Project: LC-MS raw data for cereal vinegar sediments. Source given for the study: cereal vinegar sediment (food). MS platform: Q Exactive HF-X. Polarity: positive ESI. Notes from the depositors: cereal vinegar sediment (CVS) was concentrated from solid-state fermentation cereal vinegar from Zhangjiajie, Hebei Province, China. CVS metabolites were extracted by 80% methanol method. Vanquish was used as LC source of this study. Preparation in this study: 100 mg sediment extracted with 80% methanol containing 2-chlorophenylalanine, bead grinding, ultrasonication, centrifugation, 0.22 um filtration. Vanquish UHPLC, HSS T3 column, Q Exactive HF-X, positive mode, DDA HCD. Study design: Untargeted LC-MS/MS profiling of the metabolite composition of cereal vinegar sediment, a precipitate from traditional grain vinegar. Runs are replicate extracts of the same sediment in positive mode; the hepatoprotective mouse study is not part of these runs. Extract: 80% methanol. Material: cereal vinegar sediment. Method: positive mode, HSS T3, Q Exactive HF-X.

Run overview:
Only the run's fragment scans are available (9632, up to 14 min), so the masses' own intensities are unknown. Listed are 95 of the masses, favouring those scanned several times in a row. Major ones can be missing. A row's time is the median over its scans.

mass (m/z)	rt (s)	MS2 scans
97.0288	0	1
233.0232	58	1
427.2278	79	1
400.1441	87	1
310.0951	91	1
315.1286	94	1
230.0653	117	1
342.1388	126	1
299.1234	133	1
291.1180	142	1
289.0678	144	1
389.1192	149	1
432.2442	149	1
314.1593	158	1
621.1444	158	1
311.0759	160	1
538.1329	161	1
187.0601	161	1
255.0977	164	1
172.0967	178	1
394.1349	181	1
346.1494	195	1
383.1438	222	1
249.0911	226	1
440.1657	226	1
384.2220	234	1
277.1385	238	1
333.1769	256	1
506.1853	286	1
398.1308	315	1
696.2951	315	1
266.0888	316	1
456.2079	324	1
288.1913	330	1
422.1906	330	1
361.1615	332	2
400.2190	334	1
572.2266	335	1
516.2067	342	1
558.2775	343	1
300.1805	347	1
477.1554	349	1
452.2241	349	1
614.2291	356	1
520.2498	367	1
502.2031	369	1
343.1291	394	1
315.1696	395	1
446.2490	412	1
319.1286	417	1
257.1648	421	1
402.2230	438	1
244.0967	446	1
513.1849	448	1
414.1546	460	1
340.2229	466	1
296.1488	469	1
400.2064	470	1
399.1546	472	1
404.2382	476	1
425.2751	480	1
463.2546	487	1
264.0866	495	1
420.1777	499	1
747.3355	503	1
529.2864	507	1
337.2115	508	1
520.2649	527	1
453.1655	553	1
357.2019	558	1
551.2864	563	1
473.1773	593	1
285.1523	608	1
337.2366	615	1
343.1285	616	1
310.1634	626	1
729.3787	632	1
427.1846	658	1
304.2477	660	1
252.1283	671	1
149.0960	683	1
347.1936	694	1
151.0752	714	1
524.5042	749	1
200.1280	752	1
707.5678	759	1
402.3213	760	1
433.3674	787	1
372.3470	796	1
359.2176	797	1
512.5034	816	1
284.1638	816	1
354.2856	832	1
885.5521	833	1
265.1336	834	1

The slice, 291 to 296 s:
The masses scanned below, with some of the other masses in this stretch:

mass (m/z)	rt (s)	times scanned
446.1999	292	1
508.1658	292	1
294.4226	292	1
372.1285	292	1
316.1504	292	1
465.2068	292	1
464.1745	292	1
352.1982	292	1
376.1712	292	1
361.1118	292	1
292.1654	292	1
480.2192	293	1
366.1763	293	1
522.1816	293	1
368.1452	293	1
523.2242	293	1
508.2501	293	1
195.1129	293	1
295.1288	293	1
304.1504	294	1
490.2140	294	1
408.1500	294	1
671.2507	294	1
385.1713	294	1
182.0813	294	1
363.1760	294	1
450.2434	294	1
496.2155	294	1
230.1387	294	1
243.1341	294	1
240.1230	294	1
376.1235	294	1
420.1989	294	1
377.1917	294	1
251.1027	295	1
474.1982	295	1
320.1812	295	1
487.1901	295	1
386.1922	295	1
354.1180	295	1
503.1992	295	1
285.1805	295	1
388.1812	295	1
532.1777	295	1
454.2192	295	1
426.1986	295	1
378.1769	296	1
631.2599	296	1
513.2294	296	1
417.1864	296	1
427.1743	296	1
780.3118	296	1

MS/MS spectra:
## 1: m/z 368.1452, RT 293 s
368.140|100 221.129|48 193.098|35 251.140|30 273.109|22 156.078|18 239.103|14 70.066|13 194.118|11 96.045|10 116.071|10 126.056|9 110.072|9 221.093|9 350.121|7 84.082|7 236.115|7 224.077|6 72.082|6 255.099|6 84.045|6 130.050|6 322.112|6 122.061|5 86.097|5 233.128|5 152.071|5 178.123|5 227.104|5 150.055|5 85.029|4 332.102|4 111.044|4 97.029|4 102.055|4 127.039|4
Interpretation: Mass differences fit C5H7NO3 to 239.103. Tentative formulas, best first: C16H22N3O7+, score 0.71. The first would be C16H21N3O7 as [M+H]+. Assuming C16H22N3O7+: peaks explained: 273.109 C11H17N2O6+, 255.099 C11H15N2O5+, 251.140 C13H19N2O3+, 239.103 C11H15N2O4+, 227.104 C10H15N2O4+, 224.077 C7H14NO7+, 221.129 C12H17N2O2+, 221.093 C11H13N2O3+, 194.118 C11H16NO2+, 193.098 C10H13N2O2+, 178.123 C11H16NO+, 156.078 C6H10N3O2+, 152.071 C8H10NO2+, 150.055 C8H8NO2+, 130.050 C5H8NO3+, 127.039 C6H7O3+, 126.056 C6H8NO2+, 122.061 C7H8NO+, 116.071 C5H10NO2+, 111.044 C6H7O2+, 110.072 C5H8N3+, 102.055 C4H8NO2+, 97.029 C5H5O2+, 96.045 C5H6NO+, 86.097 C5H12N+, 85.029 C4H5O2+, 84.082 C5H10N+, 84.045 C4H6NO+, 72.082 C4H10N+, 70.066 C4H8N+.

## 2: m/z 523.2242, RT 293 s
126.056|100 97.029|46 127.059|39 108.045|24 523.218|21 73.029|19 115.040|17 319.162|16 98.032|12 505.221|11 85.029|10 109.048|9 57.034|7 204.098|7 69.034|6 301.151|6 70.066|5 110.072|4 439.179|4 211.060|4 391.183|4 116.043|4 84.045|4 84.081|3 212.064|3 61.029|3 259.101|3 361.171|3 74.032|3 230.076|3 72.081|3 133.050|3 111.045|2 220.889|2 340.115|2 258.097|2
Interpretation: Ion formula probably C20H35N4O12+. Estimated probability 0.86.
Fragment ions: 57.034 C3H5O+; 69.034 C4H5O+; 70.066 C4H8N+; 73.029 C3H5O2+; 85.029 C4H5O2+; 97.029 C5H5O2+; 108.045 C6H6NO+; 110.072 C5H8N3+; 115.040 C5H7O3+; 126.056 C6H8NO2+; 204.098 C7H14N3O4+; 319.162 C12H23N4O6+

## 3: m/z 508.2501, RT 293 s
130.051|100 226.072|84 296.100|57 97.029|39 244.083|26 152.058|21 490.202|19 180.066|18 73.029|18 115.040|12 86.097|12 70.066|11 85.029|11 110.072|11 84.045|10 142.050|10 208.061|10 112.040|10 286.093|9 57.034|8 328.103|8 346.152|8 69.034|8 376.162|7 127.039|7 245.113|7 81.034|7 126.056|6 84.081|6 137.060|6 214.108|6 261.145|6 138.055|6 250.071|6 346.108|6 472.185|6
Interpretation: By mass alone: 142.050 C6H8NO3+, 130.051 C5H8NO3+, 127.039 C6H7O3+, 126.056 C6H8NO2+, 115.040 C5H7O3+, 112.040 C5H6NO2+, 110.072 C5H8N3+, 97.029 C5H5O2+, 86.097 C5H12N+, 85.029 C4H5O2+, 84.081 C5H10N+, 84.045 C4H6NO+, 81.034 C5H5O+, 73.029 C3H5O2+, 69.034 C4H5O+, 57.034 C3H5O+.

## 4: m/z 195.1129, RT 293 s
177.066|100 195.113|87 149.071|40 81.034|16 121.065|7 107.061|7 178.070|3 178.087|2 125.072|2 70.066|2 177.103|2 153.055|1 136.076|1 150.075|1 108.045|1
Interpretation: Likely formula C10H14N2O2 ([M+H]+, ion C10H15N2O2+).

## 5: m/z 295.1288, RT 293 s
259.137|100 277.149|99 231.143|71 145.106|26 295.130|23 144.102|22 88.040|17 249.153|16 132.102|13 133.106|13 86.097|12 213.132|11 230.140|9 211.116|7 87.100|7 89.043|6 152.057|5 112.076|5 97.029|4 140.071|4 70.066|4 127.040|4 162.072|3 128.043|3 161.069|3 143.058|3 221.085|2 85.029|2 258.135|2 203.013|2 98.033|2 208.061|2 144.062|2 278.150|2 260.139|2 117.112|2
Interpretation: By mass alone: 144.102 C7H14NO2+, 132.102 C6H14NO2+, 112.076 C6H10NO+, 88.040 C3H6NO2+, 86.097 C5H12N+.

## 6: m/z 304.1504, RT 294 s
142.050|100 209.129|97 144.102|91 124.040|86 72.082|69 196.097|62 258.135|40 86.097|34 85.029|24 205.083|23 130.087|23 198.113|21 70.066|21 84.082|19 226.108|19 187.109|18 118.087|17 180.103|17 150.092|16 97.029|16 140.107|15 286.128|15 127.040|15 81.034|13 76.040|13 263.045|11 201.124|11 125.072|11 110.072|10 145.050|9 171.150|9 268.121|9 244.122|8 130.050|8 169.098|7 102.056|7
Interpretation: By mass alone: 171.150 C9H19N2O+, 169.098 C8H13N2O2+, 150.092 C9H12NO+, 145.050 C6H9O4+, 144.102 C7H14NO2+, 142.050 C6H8NO3+, 140.107 C8H14NO+, 130.087 C6H12NO2+, 130.050 C5H8NO3+, 127.040 C6H7O3+, 125.072 C6H9N2O+, 124.040 C6H6NO2+, 118.087 C5H12NO2+, 110.072 C5H8N3+, 102.056 C4H8NO2+, 97.029 C5H5O2+, 86.097 C5H12N+, 85.029 C4H5O2+, 84.082 C5H10N+, 81.034 C5H5O+, 72.082 C4H10N+, 70.066 C4H8N+.

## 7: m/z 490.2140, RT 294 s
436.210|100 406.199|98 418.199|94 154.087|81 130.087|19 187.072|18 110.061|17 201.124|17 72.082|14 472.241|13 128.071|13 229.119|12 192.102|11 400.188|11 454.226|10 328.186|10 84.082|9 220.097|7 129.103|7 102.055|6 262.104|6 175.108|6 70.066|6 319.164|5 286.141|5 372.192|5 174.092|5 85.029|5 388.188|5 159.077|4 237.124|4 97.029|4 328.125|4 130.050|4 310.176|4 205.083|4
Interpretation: By mass alone: 154.087 C8H12NO2+, 130.087 C6H12NO2+, 129.103 C6H13N2O+, 128.071 C6H10NO2+, 110.061 C6H8NO+, 102.055 C4H8NO2+, 84.082 C5H10N+, 72.082 C4H10N+, 70.066 C4H8N+.

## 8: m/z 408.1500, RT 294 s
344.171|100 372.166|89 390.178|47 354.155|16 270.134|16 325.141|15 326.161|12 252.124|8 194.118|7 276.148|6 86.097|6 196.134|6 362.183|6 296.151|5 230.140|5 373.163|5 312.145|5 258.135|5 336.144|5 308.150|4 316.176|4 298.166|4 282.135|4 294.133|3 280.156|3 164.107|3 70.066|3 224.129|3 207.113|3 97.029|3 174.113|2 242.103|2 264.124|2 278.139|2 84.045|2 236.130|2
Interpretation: Ion formula probably C16H26NO11+. This ion alone may not settle the call.

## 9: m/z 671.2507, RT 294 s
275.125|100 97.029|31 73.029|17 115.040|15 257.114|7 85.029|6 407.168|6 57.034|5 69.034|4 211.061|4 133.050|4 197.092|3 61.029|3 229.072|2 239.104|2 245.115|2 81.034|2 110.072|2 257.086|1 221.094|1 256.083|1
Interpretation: By mass alone: 115.040 C5H7O3+, 97.029 C5H5O2+, 85.029 C4H5O2+, 73.029 C3H5O2+. Tentative formulas, best first: C26H43N2O18+, score 0.34.

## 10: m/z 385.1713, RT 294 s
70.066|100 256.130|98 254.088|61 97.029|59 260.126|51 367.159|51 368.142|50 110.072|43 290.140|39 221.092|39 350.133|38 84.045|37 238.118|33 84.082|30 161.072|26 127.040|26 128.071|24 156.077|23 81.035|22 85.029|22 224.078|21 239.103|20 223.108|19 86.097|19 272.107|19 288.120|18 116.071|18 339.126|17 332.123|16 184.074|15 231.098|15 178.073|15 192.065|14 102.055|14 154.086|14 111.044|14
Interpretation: Mass differences fit C5H7NO3 to 256.130. By mass alone: 156.077 C6H10N3O2+, 128.071 C6H10NO2+, 127.040 C6H7O3+, 116.071 C5H10NO2+, 111.044 C6H7O2+, 110.072 C5H8N3+, 102.055 C4H8NO2+, 97.029 C5H5O2+, 86.097 C5H12N+, 85.029 C4H5O2+, 84.082 C5H10N+, 84.045 C4H6NO+, 70.066 C4H8N+.

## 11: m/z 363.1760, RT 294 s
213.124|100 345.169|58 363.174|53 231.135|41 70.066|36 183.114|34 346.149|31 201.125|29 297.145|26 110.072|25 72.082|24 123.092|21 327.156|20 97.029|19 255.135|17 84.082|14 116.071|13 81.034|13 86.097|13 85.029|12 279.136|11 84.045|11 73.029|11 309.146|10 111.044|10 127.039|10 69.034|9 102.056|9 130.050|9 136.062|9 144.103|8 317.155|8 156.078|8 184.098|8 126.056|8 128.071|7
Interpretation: Mass differences fit 2 H2O to 327.156, C5H8O4 to 231.135, C6H10O5 to 201.125, C6H12O6 to 183.114. By mass alone: 156.078 C6H10N3O2+, 144.103 C7H14NO2+, 136.062 C5H6N5+, 130.050 C5H8NO3+, 128.071 C6H10NO2+, 127.039 C6H7O3+, 126.056 C6H8NO2+, 123.092 C7H11N2+, 116.071 C5H10NO2+, 111.044 C6H7O2+, 110.072 C5H8N3+, 102.056 C4H8NO2+, 97.029 C5H5O2+, 86.097 C5H12N+, 85.029 C4H5O2+, 84.045 C4H6NO+, 81.034 C5H5O+, 73.029 C3H5O2+, 72.082 C4H10N+, 70.066 C4H8N+, 69.034 C4H5O+.

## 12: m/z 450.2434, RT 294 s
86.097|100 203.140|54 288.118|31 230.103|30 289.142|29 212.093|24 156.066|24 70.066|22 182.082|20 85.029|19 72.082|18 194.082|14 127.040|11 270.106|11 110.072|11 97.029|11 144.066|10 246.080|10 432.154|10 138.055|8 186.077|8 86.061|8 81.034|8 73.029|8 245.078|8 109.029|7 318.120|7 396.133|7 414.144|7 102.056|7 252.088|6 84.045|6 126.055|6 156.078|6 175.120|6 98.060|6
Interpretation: By mass alone: 156.066 C7H10NO3+, 144.066 C6H10NO3+, 138.055 C7H8NO2+, 127.040 C6H7O3+, 110.072 C5H8N3+, 109.029 C6H5O2+, 102.056 C4H8NO2+, 98.060 C5H8NO+, 97.029 C5H5O2+, 86.097 C5H12N+, 86.061 C4H8NO+, 85.029 C4H5O2+, 84.045 C4H6NO+, 81.034 C5H5O+, 73.029 C3H5O2+, 72.082 C4H10N+, 70.066 C4H8N+.

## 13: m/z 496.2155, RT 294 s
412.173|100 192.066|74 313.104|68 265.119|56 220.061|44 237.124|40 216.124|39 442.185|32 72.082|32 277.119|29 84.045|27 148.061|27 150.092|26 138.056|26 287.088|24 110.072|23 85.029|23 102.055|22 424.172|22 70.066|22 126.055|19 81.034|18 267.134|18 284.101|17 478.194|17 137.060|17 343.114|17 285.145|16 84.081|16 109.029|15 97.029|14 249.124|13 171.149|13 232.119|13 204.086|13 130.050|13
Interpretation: By mass alone: 150.092 C9H12NO+, 148.061 C5H10NO4+, 138.056 C7H8NO2+, 130.050 C5H8NO3+, 126.055 C6H8NO2+, 110.072 C5H8N3+, 109.029 C6H5O2+, 102.055 C4H8NO2+, 97.029 C5H5O2+, 85.029 C4H5O2+, 84.081 C5H10N+, 84.045 C4H6NO+, 81.034 C5H5O+, 72.082 C4H10N+, 70.066 C4H8N+.

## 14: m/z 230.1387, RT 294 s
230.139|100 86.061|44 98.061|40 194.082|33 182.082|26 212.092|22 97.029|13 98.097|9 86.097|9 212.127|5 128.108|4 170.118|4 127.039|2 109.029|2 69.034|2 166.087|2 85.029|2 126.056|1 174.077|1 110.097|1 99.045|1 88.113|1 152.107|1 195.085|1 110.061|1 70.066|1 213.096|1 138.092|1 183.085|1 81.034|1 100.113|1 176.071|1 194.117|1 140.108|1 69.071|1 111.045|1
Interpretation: The ion is C11H20NO4+. Estimated probability 0.98.
Fragment ions: 69.034 C4H5O+; 86.061 C4H8NO+; 86.097 C5H12N+; 97.029 C5H5O2+; 98.061 C5H8NO+; 98.097 C6H12N+; 109.029 C6H5O2+; 127.039 C6H7O3+; 128.108 C7H14NO+; 170.118 C9H16NO2+ (C2H4O2 lost); 182.082 C9H12NO3+; 230.139 C11H20NO4+ precursor

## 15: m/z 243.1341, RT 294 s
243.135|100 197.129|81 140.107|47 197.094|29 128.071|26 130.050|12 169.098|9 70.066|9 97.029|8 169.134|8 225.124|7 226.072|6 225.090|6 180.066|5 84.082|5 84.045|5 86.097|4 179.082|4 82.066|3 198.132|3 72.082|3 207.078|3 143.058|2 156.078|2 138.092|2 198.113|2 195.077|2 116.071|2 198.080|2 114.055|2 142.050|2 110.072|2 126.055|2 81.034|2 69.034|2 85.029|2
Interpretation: Likely formula C11H18N2O4 ([M+H]+, ion C11H19N2O4+). Estimated probability 0.86.
Fragment ions: 70.066 C4H8N+; 72.082 C4H10N+; 82.066 C5H8N+; 84.045 C4H6NO+; 84.082 C5H10N+; 86.097 C5H12N+; 97.029 C5H5O2+; 128.071 C6H10NO2+; 130.050 C5H8NO3+; 140.107 C8H14NO+; 169.098 C8H13N2O2+ (C3H6O2 lost); 169.134 C9H17N2O+ (C2H2O3 lost); 179.082 C9H11N2O2+; 180.066 C9H10NO3+; 197.094 C9H13N2O3+ (C2H6O lost); 197.129 C10H17N2O2+ (CH2O2 lost); 225.124 C11H17N2O3+ (H2O lost); 243.135 C11H19N2O4+ precursor

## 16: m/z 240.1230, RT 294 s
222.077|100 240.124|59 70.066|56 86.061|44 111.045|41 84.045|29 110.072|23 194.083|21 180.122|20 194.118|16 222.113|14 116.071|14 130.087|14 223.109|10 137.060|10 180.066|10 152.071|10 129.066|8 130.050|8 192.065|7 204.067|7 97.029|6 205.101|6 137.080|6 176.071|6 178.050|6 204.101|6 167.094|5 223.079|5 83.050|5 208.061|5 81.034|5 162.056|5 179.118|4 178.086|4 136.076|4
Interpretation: Likely formula C12H17NO4 ([M+H]+, ion C12H18NO4+). Estimated probability 0.95.
Fragment ions: 70.066 C4H8N+; 81.034 C5H5O+; 83.050 C5H7O+; 84.045 C4H6NO+; 86.061 C4H8NO+; 97.029 C5H5O2+; 111.045 C6H7O2+; 116.071 C5H10NO2+; 130.050 C5H8NO3+; 130.087 C6H12NO2+; 136.076 C8H10NO+; 137.060 C8H9O2+; 152.071 C8H10NO2+ (C4H8O2 lost); 162.056 C9H8NO2+; 176.071 C10H10NO2+; 178.050 C9H8NO3+; 178.086 C10H12NO2+ (C2H6O2 lost); 180.066 C9H10NO3+ (C3H8O lost); 192.065 C10H10NO3+; 194.083 C10H12NO3+ (C2H6O lost); 194.118 C11H16NO2+ (CH2O2 lost); 222.113 C12H16NO3+ (H2O lost); 240.124 C12H18NO4+ precursor

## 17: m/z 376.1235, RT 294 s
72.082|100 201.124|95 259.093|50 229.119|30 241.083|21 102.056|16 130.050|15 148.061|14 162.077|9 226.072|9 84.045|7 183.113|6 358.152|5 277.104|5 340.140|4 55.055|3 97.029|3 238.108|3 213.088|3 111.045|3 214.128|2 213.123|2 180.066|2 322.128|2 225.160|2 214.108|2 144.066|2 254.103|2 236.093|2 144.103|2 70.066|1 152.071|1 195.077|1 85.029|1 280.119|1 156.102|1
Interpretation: By mass alone: 162.077 C6H12NO4+, 130.050 C5H8NO3+, 102.056 C4H8NO2+, 84.045 C4H6NO+, 72.082 C4H10N+.

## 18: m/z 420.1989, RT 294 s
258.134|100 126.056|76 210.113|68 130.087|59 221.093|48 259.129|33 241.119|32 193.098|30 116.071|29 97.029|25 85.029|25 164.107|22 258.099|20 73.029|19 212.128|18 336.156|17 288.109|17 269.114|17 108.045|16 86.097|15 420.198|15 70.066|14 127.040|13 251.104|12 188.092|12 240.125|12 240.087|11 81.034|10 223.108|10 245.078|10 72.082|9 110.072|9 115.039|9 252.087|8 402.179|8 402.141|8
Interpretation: By mass alone: 164.107 C10H14NO+, 130.087 C6H12NO2+, 127.040 C6H7O3+, 126.056 C6H8NO2+, 116.071 C5H10NO2+, 115.039 C5H7O3+, 110.072 C5H8N3+, 108.045 C6H6NO+, 97.029 C5H5O2+, 86.097 C5H12N+, 85.029 C4H5O2+, 81.034 C5H5O+, 73.029 C3H5O2+, 72.082 C4H10N+, 70.066 C4H8N+. Tentative formulas, best first: C18H26N7O5+, score 0.08.

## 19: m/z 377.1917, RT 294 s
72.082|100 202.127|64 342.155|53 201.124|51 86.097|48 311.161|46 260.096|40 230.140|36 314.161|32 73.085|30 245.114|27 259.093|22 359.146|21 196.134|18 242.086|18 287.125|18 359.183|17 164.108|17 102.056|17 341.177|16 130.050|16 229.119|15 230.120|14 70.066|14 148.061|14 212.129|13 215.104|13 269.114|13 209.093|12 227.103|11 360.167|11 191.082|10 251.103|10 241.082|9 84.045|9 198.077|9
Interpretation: Likely formula C16H28N2O8 ([M+H]+, ion C16H29N2O8+). Estimated probability 0.73.
Fragment ions: 70.066 C4H8N+; 72.082 C4H10N+; 84.045 C4H6NO+; 86.097 C5H12N+; 102.056 C4H8NO2+; 130.050 C5H8NO3+; 148.061 C5H10NO4+; 164.108 C10H14NO+; 191.082 C10H11N2O2+; 196.134 C11H18NO2+; 198.077 C9H12NO4+; 201.124 C9H17N2O3+; 212.129 C11H18NO3+; 215.104 C9H15N2O4+; 227.103 C10H15N2O4+; 229.119 C10H17N2O4+; 230.140 C11H20NO4+; 245.114 C10H17N2O5+; 259.093 C10H15N2O6+; 287.125 C12H19N2O6+ (C4H10O2 lost); 311.161 C15H23N2O5+; 314.161 C15H24NO6+ (CH5NO2 lost); 342.155 C16H24NO7+ (H2O + NH3 lost); 359.183 C16H27N2O7+ (H2O lost); 360.167 C16H26NO8+ (NH3 lost)

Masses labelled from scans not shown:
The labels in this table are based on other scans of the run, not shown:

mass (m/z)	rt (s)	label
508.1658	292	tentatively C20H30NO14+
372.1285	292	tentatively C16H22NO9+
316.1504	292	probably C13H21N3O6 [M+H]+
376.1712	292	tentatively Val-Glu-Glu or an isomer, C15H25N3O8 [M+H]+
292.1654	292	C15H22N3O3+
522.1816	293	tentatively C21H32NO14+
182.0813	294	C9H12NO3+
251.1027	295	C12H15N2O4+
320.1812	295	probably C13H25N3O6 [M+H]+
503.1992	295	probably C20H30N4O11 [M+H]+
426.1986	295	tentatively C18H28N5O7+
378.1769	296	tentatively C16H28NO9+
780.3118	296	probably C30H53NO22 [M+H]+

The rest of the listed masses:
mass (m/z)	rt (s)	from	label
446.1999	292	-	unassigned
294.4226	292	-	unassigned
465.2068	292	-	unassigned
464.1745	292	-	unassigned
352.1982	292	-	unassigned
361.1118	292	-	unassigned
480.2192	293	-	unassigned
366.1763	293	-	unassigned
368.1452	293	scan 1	unassigned
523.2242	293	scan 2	tentatively C20H35N4O12+
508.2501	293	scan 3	unassigned
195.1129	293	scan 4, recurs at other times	probably C10H14N2O2 [M+H]+ (perhaps background, or a peak's tail)
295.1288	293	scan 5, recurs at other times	unassigned (perhaps background, or a peak's tail)
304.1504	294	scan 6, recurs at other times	unassigned (perhaps background, or a peak's tail)
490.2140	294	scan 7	unassigned
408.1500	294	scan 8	tentatively C16H26NO11+
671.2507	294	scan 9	unassigned
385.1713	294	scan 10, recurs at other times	unassigned (perhaps background, or a peak's tail)
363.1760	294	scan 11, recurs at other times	unassigned (perhaps background, or a peak's tail)
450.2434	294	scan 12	unassigned
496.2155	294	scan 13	unassigned
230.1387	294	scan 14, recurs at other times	C11H20NO4+ (perhaps background, or a peak's tail)
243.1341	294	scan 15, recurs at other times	probably C11H18N2O4 [M+H]+ (perhaps background, or a peak's tail)
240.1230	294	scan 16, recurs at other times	probably C12H17NO4 [M+H]+ (perhaps background, or a peak's tail)
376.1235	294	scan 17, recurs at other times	unassigned (perhaps background, or a peak's tail)
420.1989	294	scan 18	unassigned
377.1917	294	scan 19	probably C16H28N2O8 [M+H]+
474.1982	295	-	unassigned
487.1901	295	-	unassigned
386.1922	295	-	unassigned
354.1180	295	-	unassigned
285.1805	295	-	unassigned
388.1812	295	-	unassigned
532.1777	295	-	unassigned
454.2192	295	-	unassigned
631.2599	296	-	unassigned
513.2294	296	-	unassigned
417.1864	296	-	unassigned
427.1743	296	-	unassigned